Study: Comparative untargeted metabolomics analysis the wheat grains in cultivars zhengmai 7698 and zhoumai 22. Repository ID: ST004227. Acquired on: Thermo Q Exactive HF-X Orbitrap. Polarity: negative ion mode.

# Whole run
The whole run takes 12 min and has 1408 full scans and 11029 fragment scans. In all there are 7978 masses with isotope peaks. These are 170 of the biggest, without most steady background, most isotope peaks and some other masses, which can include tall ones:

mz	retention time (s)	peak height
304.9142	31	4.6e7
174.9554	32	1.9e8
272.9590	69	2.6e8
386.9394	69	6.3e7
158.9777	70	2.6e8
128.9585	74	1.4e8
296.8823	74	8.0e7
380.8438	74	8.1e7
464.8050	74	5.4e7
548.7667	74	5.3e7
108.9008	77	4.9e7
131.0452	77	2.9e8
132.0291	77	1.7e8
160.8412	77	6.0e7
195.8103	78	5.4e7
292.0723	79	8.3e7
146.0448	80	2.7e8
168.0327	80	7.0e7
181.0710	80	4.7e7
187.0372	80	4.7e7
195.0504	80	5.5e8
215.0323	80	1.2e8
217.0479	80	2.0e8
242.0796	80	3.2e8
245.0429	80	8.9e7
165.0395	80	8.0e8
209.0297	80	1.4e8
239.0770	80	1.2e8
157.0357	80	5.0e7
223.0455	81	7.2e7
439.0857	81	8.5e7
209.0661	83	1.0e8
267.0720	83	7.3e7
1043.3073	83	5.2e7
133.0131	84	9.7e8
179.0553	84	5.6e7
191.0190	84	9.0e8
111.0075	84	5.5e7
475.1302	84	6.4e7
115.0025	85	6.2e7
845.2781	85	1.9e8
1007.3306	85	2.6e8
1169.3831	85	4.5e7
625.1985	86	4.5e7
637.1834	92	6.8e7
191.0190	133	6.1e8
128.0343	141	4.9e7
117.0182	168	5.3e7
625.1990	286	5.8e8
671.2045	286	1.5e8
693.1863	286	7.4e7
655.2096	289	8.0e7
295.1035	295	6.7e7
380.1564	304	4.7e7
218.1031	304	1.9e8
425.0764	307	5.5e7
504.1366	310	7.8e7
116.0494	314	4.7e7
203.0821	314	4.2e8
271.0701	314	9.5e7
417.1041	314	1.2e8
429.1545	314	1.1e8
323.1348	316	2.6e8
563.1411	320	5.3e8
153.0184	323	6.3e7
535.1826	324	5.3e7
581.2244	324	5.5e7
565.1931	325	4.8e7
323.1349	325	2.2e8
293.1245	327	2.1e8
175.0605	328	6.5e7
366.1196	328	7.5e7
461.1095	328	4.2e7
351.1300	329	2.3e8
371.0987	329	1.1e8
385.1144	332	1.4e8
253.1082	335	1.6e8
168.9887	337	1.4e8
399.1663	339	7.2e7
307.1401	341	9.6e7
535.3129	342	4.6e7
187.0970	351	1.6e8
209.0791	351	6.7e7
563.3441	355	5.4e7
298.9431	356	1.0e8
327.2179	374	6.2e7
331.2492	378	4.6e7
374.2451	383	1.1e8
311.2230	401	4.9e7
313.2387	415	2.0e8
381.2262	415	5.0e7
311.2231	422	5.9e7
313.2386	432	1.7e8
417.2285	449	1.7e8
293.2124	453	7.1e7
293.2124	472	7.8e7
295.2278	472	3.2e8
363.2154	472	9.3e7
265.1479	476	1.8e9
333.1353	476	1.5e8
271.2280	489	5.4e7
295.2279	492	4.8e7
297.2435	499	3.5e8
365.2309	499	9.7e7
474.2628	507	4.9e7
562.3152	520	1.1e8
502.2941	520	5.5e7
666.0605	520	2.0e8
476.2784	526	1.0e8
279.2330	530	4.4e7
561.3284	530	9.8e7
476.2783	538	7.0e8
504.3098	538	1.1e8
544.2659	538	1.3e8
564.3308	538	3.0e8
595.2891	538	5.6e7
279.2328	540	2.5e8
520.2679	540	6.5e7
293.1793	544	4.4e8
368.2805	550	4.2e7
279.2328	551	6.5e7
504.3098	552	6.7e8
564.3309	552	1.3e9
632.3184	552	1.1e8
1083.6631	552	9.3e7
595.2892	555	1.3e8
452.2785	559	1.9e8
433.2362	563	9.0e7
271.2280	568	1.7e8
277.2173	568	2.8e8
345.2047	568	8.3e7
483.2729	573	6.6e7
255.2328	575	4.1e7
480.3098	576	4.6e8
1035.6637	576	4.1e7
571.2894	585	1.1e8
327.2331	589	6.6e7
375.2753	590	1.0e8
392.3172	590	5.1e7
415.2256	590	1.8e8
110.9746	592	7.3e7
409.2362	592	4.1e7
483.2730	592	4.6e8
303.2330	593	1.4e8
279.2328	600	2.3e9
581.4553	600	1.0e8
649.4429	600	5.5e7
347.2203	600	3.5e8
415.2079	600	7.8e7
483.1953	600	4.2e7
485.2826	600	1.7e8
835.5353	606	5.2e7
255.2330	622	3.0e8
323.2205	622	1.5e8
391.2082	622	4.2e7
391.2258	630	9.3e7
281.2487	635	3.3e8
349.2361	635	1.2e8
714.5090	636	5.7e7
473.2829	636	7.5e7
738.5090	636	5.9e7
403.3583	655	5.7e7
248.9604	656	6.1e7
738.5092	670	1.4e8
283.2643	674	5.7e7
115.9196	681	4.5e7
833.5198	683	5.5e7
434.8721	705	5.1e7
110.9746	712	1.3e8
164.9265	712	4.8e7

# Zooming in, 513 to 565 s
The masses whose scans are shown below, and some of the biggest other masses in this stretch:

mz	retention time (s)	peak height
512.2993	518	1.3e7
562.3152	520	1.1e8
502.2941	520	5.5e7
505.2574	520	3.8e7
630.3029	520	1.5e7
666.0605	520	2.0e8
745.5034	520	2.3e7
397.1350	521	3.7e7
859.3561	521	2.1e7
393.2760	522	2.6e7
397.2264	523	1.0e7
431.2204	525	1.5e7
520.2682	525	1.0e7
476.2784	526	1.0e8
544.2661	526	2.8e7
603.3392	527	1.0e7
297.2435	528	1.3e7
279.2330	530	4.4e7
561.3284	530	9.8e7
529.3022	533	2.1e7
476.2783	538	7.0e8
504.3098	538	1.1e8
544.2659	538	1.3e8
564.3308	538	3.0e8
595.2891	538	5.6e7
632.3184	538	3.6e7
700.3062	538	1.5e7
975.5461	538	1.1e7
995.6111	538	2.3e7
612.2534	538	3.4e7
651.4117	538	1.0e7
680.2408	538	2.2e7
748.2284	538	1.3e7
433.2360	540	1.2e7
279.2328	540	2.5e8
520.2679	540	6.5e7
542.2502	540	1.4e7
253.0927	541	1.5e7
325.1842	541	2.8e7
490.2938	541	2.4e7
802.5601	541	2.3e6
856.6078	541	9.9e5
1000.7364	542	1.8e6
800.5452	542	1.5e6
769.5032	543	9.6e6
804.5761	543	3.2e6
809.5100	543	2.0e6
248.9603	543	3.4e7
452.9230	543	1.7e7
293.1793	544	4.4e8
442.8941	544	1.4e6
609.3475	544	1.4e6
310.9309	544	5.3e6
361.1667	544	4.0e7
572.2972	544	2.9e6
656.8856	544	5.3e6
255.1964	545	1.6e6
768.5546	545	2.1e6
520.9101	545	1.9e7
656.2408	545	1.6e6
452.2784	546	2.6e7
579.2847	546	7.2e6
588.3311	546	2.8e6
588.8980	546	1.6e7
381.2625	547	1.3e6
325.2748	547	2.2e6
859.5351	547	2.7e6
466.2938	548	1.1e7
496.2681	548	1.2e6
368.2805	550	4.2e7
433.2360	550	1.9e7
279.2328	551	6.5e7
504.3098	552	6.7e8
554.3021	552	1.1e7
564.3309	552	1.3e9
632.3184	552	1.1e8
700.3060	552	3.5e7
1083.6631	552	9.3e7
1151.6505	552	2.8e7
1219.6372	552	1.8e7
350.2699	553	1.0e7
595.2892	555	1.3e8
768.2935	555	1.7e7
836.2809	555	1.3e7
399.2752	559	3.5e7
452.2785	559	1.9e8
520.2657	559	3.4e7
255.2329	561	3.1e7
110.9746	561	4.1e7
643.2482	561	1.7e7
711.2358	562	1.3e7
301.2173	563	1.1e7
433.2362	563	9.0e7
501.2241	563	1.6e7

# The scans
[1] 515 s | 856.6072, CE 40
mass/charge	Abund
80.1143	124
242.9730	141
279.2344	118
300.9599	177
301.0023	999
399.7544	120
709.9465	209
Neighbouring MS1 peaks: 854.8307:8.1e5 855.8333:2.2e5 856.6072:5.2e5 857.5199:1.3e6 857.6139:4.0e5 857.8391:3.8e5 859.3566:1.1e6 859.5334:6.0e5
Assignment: Tentative composition C47H87NO10P-.

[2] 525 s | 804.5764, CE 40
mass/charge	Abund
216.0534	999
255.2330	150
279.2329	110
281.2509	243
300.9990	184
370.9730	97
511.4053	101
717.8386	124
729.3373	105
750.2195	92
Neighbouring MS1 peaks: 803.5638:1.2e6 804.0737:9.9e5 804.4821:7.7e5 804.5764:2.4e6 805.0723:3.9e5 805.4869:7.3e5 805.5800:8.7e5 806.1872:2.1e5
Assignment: Probably PC 34:1, C42H82NO8P, as [M+HCOO]-.

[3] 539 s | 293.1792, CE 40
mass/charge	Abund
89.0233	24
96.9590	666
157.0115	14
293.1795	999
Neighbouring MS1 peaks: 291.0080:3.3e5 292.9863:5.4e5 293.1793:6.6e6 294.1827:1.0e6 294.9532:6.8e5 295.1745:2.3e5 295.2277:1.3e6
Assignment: Tentative formulas, best first: C14H29O4S- 0.81. If right, neutral C14H30O4S, [M-H]-.

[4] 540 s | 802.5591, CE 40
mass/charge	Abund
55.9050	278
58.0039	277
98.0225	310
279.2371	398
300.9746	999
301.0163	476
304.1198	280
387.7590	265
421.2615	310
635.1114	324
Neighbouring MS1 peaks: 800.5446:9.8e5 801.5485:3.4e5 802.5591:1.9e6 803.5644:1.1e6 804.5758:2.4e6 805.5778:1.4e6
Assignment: Tentative composition C43H81NO10P-. A better scan would help confirm this.

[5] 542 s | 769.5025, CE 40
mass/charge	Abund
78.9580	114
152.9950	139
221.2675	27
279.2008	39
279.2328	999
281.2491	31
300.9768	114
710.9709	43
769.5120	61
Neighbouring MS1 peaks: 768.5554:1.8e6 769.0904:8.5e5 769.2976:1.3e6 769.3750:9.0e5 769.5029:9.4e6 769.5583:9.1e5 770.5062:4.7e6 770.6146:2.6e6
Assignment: [M-H]- of PG 18:2_18:2, C42H75O10P (rule-based lipid annotation). Double-bond positions are not determined.
Assigned peaks:
- 78.9580: O3P-
- 152.9950: C3H6O5P-

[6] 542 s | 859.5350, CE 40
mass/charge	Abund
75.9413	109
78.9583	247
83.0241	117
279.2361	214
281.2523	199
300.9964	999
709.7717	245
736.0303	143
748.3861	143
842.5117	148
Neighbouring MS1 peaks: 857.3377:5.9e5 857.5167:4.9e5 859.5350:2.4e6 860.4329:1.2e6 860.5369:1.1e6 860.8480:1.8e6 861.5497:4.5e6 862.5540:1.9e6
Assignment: Tentative composition C45H80O13P-.

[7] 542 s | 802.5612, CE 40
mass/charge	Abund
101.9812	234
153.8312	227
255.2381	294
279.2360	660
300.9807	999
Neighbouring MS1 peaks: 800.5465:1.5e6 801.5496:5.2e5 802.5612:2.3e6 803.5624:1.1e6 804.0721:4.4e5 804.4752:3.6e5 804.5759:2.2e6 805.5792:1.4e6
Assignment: The ion is C43H81NO10P-.

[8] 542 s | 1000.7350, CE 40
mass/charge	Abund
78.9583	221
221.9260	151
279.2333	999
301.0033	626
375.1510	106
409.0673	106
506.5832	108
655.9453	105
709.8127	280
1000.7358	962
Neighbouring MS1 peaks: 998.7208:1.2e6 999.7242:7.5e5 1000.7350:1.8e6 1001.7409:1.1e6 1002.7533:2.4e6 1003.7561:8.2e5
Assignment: Tentative composition C59H103NO9P-.

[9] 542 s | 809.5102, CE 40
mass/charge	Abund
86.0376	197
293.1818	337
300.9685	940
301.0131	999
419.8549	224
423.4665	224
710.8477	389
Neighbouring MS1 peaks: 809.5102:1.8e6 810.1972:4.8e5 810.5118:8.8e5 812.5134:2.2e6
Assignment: Tentative composition C41H76O13P-. What was isolated is the M+2 isotope of that ion.

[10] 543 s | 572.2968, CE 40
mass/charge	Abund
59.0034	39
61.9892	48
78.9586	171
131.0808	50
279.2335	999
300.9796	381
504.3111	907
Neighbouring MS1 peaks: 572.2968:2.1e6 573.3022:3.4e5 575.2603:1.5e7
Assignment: Tentative composition C26H48NNaO9P-. This ion alone may not settle the call.

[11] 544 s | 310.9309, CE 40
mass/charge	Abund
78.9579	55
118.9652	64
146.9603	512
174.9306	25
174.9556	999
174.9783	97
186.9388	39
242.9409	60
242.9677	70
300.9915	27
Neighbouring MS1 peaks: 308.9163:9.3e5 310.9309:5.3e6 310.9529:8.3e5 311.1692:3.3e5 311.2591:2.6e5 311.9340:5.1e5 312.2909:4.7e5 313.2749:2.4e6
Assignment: Likely inorganic or metal-containing ion.

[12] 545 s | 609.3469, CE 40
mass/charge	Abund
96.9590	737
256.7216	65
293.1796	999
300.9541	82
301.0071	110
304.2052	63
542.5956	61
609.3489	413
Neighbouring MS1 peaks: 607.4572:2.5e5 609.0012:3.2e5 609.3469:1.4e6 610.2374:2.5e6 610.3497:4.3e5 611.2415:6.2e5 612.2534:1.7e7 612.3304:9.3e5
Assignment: Tentative formulas, best first: C27H54N4O7PS- 0.19.

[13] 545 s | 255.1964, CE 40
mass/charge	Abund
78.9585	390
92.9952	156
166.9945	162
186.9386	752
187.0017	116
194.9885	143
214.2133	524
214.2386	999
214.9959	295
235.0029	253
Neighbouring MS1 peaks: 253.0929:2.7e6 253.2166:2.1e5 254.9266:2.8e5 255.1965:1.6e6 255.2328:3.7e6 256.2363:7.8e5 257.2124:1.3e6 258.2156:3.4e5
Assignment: Tentative composition C15H27O3-. The spectrum may be mixed.

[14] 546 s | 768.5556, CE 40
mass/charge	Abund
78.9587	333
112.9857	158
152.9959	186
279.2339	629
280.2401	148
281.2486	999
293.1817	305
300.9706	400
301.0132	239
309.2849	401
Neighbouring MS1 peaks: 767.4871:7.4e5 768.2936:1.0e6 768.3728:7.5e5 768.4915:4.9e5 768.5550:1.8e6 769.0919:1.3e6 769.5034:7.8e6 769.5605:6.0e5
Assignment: The ion is C43H79NO8P-. The spectrum may be mixed.

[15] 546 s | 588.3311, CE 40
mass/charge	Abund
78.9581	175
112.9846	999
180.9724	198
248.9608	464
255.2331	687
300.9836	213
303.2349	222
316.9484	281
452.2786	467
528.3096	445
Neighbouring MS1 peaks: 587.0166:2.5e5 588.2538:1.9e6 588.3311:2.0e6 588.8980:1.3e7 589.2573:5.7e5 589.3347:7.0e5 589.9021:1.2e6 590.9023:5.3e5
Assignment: Tentative composition C29H51NO9P-. This spectrum alone may not be enough to confirm it. The spectrum may be mixed.

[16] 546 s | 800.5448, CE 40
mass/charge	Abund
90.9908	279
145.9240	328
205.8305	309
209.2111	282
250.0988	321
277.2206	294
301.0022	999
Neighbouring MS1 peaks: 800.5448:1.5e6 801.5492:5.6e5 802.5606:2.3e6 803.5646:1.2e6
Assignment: Tentative composition C43H79NO10P-.

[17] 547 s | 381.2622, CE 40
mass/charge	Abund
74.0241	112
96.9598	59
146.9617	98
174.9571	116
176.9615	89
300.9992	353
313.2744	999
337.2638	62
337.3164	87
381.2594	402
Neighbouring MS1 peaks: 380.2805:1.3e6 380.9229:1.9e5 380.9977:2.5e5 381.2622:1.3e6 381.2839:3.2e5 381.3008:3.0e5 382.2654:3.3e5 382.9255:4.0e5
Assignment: Tentative composition C20H38NaO5-. This ion alone may not settle the call.

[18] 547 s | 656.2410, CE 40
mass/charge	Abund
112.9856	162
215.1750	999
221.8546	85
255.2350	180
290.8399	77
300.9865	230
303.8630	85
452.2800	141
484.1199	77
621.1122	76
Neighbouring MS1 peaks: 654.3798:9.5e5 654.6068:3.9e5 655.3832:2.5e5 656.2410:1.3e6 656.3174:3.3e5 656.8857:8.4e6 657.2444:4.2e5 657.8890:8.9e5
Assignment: Not annotated. The spectrum may be mixed.

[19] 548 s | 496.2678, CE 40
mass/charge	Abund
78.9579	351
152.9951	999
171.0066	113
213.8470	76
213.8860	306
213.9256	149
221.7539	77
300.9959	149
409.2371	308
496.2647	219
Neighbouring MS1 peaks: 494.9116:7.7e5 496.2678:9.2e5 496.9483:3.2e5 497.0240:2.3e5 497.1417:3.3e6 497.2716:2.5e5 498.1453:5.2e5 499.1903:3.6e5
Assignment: The ion is C22H43NO9P-. Likely class: Glycerophospholipids. A better scan would help confirm this.
Assigned peaks:
- 78.9579: O3P-
- 152.9951: C3H6O5P-
- 496.2647: C22H43NO9P- (precursor)

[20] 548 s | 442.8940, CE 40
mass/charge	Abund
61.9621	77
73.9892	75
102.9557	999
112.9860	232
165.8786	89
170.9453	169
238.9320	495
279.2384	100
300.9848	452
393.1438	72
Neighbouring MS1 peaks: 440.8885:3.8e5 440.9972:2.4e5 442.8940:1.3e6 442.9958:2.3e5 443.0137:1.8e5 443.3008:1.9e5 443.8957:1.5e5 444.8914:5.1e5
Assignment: Likely inorganic or metal-containing ion.

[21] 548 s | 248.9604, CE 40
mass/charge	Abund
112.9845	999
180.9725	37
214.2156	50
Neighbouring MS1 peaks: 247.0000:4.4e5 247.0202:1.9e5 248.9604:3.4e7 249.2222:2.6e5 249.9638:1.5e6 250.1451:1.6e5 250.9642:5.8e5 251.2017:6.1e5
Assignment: Likely inorganic or metal-containing ion.

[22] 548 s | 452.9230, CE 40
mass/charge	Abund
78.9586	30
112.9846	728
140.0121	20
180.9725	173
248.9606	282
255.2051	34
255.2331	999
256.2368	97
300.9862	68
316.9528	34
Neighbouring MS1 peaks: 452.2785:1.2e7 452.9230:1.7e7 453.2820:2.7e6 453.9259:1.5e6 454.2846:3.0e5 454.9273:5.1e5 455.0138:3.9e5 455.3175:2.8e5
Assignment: Likely inorganic or metal-containing ion.

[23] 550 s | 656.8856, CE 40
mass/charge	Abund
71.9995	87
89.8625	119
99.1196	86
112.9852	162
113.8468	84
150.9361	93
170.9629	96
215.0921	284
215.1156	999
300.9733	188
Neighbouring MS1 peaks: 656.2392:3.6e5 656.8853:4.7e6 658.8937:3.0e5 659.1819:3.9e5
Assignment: Likely inorganic or metal-containing ion. A better scan would help confirm this.

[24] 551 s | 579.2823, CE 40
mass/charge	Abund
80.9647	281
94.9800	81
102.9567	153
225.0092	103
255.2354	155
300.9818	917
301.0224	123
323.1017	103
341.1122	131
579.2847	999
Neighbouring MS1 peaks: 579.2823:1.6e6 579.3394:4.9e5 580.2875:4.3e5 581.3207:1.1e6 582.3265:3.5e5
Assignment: Unassigned.

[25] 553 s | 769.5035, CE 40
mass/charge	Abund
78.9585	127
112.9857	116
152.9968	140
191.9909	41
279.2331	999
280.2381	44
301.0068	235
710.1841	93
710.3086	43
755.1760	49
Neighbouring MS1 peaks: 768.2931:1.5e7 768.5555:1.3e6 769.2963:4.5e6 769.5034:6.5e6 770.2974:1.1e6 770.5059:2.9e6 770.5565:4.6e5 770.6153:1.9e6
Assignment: Tentative composition C42H74O10P-.

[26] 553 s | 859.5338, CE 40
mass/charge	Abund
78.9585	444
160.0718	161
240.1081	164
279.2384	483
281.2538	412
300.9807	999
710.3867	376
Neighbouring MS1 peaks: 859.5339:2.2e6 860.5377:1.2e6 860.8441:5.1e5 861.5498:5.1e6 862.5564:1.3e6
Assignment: The ion is C45H80O13P-. Much of the strong signal is not assigned to this ion.

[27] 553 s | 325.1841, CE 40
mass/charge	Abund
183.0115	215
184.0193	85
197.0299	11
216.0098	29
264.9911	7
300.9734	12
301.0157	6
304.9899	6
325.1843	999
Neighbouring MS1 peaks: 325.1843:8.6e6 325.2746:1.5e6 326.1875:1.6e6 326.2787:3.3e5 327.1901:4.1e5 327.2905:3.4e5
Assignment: Tentative formulas, best first: C18H29O3S- 0.84. If right, neutral C18H30O3S, [M-H]-.

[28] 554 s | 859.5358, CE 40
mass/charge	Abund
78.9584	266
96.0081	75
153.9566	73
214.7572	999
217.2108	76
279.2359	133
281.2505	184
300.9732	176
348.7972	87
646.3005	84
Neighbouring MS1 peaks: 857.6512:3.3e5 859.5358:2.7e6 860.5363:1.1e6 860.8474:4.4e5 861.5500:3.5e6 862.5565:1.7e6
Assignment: The ion is C45H80O13P-. A better scan would help confirm this. Much of the strong signal is not assigned to this ion.

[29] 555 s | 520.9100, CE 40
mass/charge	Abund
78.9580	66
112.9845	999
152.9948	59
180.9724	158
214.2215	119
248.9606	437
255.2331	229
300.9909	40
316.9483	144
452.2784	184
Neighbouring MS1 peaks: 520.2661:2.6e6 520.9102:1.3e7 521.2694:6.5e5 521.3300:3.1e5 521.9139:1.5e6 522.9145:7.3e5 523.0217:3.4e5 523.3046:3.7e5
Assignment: Probably not a sample metabolite as such: salt cluster ion, C8O8F12Na3-.

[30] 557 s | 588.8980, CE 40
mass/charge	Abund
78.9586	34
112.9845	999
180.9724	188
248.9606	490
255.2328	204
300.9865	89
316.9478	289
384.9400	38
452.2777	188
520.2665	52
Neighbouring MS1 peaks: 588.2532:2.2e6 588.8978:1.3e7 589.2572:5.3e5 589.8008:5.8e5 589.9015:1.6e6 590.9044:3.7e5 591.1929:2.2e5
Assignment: Probably not a sample metabolite as such: salt cluster ion, C9H5O14F6Na6-.

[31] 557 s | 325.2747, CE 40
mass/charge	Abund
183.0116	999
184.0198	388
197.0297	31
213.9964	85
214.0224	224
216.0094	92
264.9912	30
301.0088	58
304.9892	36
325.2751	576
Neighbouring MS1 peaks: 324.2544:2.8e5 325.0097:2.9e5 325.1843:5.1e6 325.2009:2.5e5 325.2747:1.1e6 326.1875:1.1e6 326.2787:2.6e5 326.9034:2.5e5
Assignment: Ion C20H37O3-, likely [M-H]- of C20H38O3; structure open. The spectrum may be mixed.

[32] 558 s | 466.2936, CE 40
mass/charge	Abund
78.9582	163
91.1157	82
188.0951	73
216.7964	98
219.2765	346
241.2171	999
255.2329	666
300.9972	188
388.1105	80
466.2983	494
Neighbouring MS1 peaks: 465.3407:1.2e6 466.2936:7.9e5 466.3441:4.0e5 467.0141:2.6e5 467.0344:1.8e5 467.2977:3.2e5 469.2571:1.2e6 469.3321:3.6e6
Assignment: The ion is C22H45NO7P-. A better scan would help confirm this. The spectrum may be mixed.

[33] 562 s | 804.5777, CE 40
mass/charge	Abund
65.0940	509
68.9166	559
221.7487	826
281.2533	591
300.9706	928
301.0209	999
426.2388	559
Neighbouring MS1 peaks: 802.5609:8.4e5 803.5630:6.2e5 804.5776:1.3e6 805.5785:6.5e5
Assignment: The ion is C43H83NO10P-. A better scan would help confirm this. Much of the strong signal is not assigned to this ion.

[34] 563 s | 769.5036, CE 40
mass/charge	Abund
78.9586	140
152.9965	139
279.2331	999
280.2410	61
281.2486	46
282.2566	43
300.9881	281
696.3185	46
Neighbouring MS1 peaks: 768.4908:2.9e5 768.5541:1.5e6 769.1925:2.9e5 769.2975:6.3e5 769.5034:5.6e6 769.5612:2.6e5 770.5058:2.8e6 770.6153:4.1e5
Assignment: Tentative composition C42H74O10P-. A better scan would help confirm this.

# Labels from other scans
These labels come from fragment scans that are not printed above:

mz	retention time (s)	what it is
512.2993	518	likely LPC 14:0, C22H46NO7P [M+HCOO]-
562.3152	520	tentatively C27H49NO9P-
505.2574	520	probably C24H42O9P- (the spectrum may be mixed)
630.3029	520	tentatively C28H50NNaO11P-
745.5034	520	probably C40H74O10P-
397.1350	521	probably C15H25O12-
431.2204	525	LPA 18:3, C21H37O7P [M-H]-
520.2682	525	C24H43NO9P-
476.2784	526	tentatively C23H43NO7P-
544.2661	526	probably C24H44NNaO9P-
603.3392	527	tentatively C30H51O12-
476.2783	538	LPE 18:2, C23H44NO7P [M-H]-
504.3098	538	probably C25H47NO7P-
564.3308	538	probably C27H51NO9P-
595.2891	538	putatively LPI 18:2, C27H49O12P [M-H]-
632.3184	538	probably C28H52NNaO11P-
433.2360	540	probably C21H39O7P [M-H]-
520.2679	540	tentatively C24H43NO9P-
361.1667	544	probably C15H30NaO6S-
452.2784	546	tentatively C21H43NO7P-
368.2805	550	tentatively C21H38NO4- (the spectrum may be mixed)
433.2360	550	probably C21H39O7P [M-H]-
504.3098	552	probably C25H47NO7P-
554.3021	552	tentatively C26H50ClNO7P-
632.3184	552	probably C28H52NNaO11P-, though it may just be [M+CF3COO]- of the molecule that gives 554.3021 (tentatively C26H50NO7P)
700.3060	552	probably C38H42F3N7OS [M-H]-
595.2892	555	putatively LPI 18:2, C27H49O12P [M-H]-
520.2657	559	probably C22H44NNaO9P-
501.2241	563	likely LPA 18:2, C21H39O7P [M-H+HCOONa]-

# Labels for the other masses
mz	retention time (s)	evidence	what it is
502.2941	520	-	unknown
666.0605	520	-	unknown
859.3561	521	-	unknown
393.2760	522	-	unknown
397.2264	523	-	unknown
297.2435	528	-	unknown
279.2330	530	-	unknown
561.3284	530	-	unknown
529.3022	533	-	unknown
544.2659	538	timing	probably [M-H+HCOONa]- of the molecule that gives 476.2783 (LPE 18:2)
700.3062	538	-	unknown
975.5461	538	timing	probably [2M+Na-2H]- of the molecule that gives 476.2783 (LPE 18:2)
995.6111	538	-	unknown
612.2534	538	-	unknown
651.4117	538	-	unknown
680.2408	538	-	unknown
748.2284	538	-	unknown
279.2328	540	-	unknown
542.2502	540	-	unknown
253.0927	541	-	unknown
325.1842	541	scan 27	unknown
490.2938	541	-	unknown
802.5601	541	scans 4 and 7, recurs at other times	tentatively C43H81NO10P- (perhaps background, or a peak's tail)
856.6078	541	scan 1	tentatively C47H87NO10P-
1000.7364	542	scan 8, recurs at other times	tentatively C59H103NO9P- (perhaps background, or a peak's tail)
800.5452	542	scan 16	tentatively C43H79NO10P-
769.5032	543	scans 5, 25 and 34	PG 18:2_18:2 or its isomer BMP, C42H75O10P [M-H]-
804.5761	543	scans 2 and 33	likely PC 34:1, C42H82NO8P [M+HCOO]-
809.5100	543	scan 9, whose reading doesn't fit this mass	unknown
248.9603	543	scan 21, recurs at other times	probably an inorganic or metal-containing ion (perhaps background, or a peak's tail)
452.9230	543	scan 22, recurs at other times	probably an inorganic or metal-containing ion (perhaps background, or a peak's tail)
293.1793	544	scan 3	unknown
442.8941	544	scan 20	probably an inorganic or metal-containing ion
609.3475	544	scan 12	unknown
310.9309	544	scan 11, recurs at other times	probably an inorganic or metal-containing ion (perhaps background, or a peak's tail)
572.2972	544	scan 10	tentatively C26H48NNaO9P-
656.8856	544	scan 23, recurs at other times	probably an inorganic or metal-containing ion (perhaps background, or a peak's tail)
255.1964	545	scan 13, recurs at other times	tentatively C15H27O3- (the spectrum may be mixed) (perhaps background, or a peak's tail)
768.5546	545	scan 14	probably C43H79NO8P- (the spectrum may be mixed)
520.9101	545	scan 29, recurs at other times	probably a salt cluster ion (perhaps background, or a peak's tail)
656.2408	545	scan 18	unknown
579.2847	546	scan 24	unknown
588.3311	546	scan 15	tentatively C29H51NO9P- (the spectrum may be mixed)
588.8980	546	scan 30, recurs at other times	probably a salt cluster ion (perhaps background, or a peak's tail)
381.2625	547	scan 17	tentatively C20H38NaO5-
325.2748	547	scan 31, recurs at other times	probably C20H38O3 [M-H]- (the spectrum may be mixed) (perhaps background, or a peak's tail)
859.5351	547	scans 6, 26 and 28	tentatively C45H80O13P-
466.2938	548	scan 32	probably C22H45NO7P- (the spectrum may be mixed)
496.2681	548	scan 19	probably C22H43NO9P-
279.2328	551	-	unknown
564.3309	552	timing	probably [M+HCOO]- of the molecule that gives 554.3021 (tentatively C26H50NO7P)
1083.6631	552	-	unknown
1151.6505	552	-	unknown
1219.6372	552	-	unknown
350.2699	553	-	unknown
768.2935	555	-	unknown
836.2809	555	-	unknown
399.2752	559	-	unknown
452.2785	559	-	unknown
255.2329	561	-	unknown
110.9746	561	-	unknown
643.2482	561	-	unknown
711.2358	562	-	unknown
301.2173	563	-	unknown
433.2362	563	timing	probably [M-H]- of the molecule that gives 501.2241 (likely LPA 18:2)

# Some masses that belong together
- At 538 s, 3 masses probably come from one molecule, LPE 18:2 (C23H44NO7P): 476.2783 [M-H]-, 544.2659 [M-H+HCOONa]- and 975.5461 [2M+Na-2H]-.
- At 552 s, 2 masses probably come from one molecule, C26H50NO7P: 554.3021 [M+Cl]- and 564.3309 [M+HCOO]-.
- At 563 s, 2 masses probably come from one molecule, likely LPA 18:2 (C21H39O7P): 501.2241 [M-H+HCOONa]- and 433.2362 [M-H]-.